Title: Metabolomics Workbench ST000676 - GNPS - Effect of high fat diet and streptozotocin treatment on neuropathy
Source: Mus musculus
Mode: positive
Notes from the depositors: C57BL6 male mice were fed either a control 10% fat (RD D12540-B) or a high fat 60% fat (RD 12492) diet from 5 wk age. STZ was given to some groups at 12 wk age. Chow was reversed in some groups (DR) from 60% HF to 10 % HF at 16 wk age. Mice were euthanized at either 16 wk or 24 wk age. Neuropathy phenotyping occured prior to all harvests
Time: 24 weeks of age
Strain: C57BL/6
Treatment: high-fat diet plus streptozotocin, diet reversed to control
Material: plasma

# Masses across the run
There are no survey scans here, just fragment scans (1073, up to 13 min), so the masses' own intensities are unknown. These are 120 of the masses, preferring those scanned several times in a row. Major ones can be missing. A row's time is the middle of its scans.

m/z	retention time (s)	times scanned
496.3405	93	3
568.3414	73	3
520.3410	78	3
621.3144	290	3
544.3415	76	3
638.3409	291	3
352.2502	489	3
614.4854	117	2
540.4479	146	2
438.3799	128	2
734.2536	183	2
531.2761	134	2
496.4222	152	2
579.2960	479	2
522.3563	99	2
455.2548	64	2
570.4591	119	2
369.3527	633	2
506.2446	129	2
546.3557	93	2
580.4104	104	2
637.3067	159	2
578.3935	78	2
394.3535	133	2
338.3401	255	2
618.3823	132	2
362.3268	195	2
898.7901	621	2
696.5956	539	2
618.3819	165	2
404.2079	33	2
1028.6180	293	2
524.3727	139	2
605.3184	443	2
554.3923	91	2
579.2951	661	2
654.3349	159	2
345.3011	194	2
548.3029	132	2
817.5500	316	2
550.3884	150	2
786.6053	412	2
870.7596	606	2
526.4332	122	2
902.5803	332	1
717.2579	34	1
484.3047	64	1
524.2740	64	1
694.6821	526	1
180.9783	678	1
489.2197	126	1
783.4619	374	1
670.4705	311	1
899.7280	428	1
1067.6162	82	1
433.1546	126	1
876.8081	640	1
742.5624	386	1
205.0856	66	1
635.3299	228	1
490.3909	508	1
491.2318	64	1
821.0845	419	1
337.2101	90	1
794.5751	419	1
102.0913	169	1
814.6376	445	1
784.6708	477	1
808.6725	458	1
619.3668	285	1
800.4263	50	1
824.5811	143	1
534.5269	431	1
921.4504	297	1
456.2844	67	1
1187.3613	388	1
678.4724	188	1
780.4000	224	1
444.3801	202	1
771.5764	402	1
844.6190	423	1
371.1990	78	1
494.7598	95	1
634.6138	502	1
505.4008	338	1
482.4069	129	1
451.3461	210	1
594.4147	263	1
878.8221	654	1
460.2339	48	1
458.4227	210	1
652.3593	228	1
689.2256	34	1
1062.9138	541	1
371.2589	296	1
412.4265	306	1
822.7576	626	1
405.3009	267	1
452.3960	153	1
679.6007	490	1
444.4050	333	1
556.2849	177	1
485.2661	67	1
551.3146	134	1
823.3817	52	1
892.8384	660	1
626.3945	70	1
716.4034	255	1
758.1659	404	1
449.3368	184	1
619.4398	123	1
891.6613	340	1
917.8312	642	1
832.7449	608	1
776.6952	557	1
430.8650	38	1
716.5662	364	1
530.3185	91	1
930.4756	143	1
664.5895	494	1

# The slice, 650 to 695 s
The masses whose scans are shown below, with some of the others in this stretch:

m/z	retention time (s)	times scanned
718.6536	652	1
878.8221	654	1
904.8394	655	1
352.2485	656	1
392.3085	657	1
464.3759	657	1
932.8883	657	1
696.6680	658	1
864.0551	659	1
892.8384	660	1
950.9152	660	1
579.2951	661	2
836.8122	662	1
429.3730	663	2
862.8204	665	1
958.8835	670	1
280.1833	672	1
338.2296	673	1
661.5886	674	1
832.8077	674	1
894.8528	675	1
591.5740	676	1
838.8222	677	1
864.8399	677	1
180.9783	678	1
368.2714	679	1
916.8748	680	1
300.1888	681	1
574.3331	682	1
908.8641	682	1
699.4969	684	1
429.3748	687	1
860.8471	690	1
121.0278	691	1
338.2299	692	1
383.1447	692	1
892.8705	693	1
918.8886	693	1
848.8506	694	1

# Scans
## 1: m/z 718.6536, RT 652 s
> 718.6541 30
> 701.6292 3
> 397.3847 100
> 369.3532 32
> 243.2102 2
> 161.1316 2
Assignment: Ion formula C49H84NO2+; adduct and structure open. Likely class: Steroids and steroid derivatives.
Fragment ions: 718.6541 C49H84NO2+ (precursor) | 397.3847 C29H49+ | 369.3532 C27H45+

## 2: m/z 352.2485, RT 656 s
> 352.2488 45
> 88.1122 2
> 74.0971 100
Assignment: Ion formula C20H34NO4+; adduct and structure open.
Fragment ions: 352.2488 C20H34NO4+ (precursor) | 74.0971 C4H12N+

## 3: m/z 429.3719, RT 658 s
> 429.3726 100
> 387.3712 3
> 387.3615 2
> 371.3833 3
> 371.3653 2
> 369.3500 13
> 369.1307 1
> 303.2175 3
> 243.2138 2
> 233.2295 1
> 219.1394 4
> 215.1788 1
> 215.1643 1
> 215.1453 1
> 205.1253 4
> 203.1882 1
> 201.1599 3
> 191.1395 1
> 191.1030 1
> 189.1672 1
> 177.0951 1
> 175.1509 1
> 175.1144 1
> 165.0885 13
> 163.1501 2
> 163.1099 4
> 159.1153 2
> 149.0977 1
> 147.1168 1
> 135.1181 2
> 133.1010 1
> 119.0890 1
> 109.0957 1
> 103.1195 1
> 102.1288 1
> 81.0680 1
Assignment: Ion formula C29H49O2+; adduct and structure open. A better scan would help confirm this.

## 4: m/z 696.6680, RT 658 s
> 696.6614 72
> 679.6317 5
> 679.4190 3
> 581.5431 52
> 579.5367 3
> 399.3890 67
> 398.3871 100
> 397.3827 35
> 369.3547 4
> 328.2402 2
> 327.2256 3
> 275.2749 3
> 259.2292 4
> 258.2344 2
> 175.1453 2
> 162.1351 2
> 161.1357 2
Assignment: Best ion formula, uncertain: C47H86NO2+.
Fragment ions: 696.6614 C47H86NO2+ (precursor) | 679.6317 C47H83O2+ | 397.3827 C29H49+

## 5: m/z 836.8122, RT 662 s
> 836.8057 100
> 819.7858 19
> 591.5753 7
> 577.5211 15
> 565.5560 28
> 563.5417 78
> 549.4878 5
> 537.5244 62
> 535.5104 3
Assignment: Best ion formula, uncertain: C53H106NO5+.
Fragment ions: 836.8057 C53H106NO5+ (precursor) | 819.7858 C53H103O5+ | 591.5753 C39H75O3+ | 565.5560 C37H73O3+ | 563.5417 C37H71O3+ | 537.5244 C35H69O3+ | 535.5104 C35H67O3+

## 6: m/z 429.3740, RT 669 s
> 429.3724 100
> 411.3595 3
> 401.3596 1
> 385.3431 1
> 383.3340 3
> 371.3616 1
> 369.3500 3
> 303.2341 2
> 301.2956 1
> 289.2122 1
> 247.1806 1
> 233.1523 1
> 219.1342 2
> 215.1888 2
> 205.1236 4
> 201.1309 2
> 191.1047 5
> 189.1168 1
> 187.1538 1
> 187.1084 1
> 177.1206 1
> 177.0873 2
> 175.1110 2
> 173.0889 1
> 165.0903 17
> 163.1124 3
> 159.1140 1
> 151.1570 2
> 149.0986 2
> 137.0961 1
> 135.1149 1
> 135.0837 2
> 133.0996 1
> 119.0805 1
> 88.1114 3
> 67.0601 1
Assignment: Ion formula C29H49O2+; adduct and structure open.
Fragment ions: 429.3724 C29H49O2+ (precursor) | 411.3595 C29H47O+ | 385.3431 C27H45O+ | 369.3500 C27H45+ | 303.2341 C20H31O2+ | 233.1523 C15H21O2+ | 205.1236 C13H17O2+ | 191.1047 C12H15O2+ | 175.1110 C12H15O+ | 165.0903 C10H13O2+ | 163.1124 C11H15O+ | 137.0961 C9H13O+ | 135.1149 C10H15+ | 133.0996 C10H13+

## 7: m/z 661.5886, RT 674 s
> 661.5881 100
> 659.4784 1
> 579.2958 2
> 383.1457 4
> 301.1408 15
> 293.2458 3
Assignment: Best ion formula, uncertain: C44H78NaO2+. This ion alone may not settle the call.

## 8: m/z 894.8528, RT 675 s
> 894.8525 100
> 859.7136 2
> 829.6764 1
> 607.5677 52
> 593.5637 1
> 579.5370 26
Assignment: Lipid: TG 53:0 (C56H108O6, [M+NH4]+).
Fragment ions: 894.8525 C56H112NO6+ (precursor) | 607.5677 C39H75O4+ | 579.5370 C37H71O4+

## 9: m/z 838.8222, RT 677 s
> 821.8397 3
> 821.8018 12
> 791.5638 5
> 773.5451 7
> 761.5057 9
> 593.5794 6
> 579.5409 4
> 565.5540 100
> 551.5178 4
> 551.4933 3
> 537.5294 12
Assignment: Best ion formula, uncertain: C53H108NO5+.
Fragment ions: 821.8018 C53H105O5+ | 593.5794 C39H77O3+ | 565.5540 C37H73O3+

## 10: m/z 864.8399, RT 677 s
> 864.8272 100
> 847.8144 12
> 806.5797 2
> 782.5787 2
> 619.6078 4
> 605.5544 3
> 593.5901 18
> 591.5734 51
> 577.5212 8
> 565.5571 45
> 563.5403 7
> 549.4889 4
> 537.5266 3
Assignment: Best ion formula, uncertain: C55H110NO5+.
Fragment ions: 864.8272 C55H110NO5+ (precursor) | 847.8144 C55H107O5+ | 593.5901 C39H77O3+ | 591.5734 C39H75O3+ | 565.5571 C37H73O3+ | 563.5403 C37H71O3+ | 537.5266 C35H69O3+

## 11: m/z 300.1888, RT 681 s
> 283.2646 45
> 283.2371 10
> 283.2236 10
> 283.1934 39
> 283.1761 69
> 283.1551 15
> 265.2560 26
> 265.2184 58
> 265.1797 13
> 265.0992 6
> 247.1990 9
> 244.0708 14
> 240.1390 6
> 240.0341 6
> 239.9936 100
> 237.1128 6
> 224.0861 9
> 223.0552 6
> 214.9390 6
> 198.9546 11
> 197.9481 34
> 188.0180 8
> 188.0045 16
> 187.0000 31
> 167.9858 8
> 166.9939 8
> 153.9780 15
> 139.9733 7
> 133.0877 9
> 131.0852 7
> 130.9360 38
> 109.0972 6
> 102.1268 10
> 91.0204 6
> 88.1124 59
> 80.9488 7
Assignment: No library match. Formula: undetermined. Fragments with one fitting formula: 102.1268 C6H16N+, 88.1124 C5H14N+.

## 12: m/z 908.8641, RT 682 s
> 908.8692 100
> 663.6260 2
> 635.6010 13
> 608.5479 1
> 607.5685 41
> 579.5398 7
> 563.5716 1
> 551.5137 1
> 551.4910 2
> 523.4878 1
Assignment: triacylglycerol; TG 54:0; C57H110O6; [M+NH4]+. Sum composition; the individual chains are not resolved.
Fragment ions: 908.8692 C57H114NO6+ (precursor) | 663.6260 C43H83O4+ | 635.6010 C41H79O4+ | 607.5685 C39H75O4+

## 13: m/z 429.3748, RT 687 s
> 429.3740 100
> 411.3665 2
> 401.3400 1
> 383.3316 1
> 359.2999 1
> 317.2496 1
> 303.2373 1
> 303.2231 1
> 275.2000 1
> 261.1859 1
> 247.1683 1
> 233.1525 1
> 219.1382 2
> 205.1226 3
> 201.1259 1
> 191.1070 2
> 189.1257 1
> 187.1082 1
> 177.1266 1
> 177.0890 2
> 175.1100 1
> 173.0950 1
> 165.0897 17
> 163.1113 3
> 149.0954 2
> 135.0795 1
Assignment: Ion formula C29H49O2+; adduct and structure open. Likely class: Prenol lipids.
Candidates, with the chance of each: Cc1c(C)c2c(c(C)c1O)C=CC(C)(CCCC(C)CCCC(C)CCCC(C)C)O2 as [M+H]+ (0.12) | Tocopherylquinone, CC1=C(C)C(=O)C(CCC(C)(O)CCCC(C)CCCC(C)CCCC(C)C)=C(C)C1=O as [M+H-H2O]+ (0.09) | Cc1c(C)c2c(c(C)c1O)CCC(C)(CCCC(C)CCCC(C)CCCC(C)(C)O)O2 as [M+H-H2O]+ (0.04) | 13-hydroxy-alpha-tocopherol, Cc1c(C)c2c(c(C)c1O)CCC(C)(CCCC(C)CCCC(C)CCCC(C)CO)O2 as [M+H-H2O]+ (0.03) | other (0.72)
Fragment ions: 429.3740 C29H49O2+ (precursor) | 401.3400 C27H45O2+ | 383.3316 C27H43O+ | 317.2496 C21H33O2+ | 261.1859 C17H25O2+ | 247.1683 C16H23O2+ | 233.1525 C15H21O2+ | 219.1382 C14H19O2+ | 205.1226 C13H17O2+ | 201.1259 C14H17O+ | 191.1070 C12H15O2+ | 189.1257 C13H17O+ | 177.0890 C11H13O2+ | 175.1100 C12H15O+ | 165.0897 C10H13O2+ | 163.1113 C11H15O+ | 149.0954 C10H13O+

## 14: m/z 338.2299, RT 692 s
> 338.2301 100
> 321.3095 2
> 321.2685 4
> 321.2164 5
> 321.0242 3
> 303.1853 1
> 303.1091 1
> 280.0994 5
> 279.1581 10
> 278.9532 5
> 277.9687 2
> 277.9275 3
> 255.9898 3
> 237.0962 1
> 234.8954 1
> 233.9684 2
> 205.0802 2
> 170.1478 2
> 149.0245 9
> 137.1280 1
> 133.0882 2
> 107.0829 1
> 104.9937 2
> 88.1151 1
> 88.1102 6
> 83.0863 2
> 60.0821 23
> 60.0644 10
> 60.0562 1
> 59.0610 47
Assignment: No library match. Formula: undetermined. Fragments with one fitting formula: 88.1102 C5H14N+, 60.0821 C3H10N+, 59.0610 C2H7N2+.

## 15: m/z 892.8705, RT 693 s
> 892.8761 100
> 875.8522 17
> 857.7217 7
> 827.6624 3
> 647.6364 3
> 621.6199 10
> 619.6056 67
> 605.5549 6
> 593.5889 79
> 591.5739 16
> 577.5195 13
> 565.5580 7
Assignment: [M+NH4]+ of C57H110O5. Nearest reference: TG O-54:1; the fit is partial.
Fragment ions: 892.8761 C57H114NO5+ (precursor) | 619.6056 C41H79O3+ | 593.5889 C39H77O3+ | 591.5739 C39H75O3+ | 565.5580 C37H73O3+

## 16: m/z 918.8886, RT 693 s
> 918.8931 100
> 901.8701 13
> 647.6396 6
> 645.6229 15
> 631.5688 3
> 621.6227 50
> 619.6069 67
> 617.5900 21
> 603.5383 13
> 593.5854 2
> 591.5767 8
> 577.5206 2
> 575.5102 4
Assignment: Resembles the [M+NH4]+ spectrum of TG 56:2 (m/z 932.8641); the precursor differs by +H2 -O. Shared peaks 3, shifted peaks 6. Formula C59H112O5, [M+NH4]+. Reads as a carbonyl reduced to CH2. The formula is firmer than the structure.
Fragment ions: 918.8931 C59H116NO5+ (precursor) | 645.6229 C43H81O3+ | 621.6227 C41H81O3+ | 619.6069 C41H79O3+ | 617.5900 C41H77O3+ | 593.5854 C39H77O3+ | 577.5206 C37H69O4+

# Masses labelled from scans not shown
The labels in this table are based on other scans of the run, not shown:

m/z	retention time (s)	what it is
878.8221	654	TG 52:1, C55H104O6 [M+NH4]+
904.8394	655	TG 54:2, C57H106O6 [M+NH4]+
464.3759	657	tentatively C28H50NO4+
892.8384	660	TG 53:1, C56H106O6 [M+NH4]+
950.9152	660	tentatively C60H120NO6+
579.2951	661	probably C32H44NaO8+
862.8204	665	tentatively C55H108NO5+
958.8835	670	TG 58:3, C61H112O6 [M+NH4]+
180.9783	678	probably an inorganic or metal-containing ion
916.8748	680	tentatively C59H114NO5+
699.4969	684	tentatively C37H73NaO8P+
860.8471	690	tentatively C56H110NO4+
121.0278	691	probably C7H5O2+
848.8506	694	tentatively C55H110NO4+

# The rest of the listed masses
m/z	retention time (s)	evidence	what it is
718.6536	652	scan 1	C49H84NO2+
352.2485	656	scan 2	C20H34NO4+
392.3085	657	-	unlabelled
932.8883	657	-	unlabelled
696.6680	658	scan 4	tentatively C47H86NO2+
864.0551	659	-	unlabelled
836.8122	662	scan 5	tentatively C53H106NO5+
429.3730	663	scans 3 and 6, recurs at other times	probably C29H49O2+ (perhaps background, or a peak's tail)
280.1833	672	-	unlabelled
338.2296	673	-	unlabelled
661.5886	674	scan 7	tentatively C44H78NaO2+
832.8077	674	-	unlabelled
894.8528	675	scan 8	TG 53:0, C56H108O6 [M+NH4]+
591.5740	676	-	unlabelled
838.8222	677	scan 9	tentatively C53H108NO5+
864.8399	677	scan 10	tentatively C55H110NO5+
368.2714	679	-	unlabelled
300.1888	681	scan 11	unlabelled
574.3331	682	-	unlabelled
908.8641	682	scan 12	TG 54:0, C57H110O6 [M+NH4]+
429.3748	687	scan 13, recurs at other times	C29H49O2+ (perhaps background, or a peak's tail)
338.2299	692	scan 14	unlabelled
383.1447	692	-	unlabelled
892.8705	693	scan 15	tentatively TG O-54:1 or an isomer, C57H110O5 [M+NH4]+
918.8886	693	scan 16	probably C59H112O5 [M+NH4]+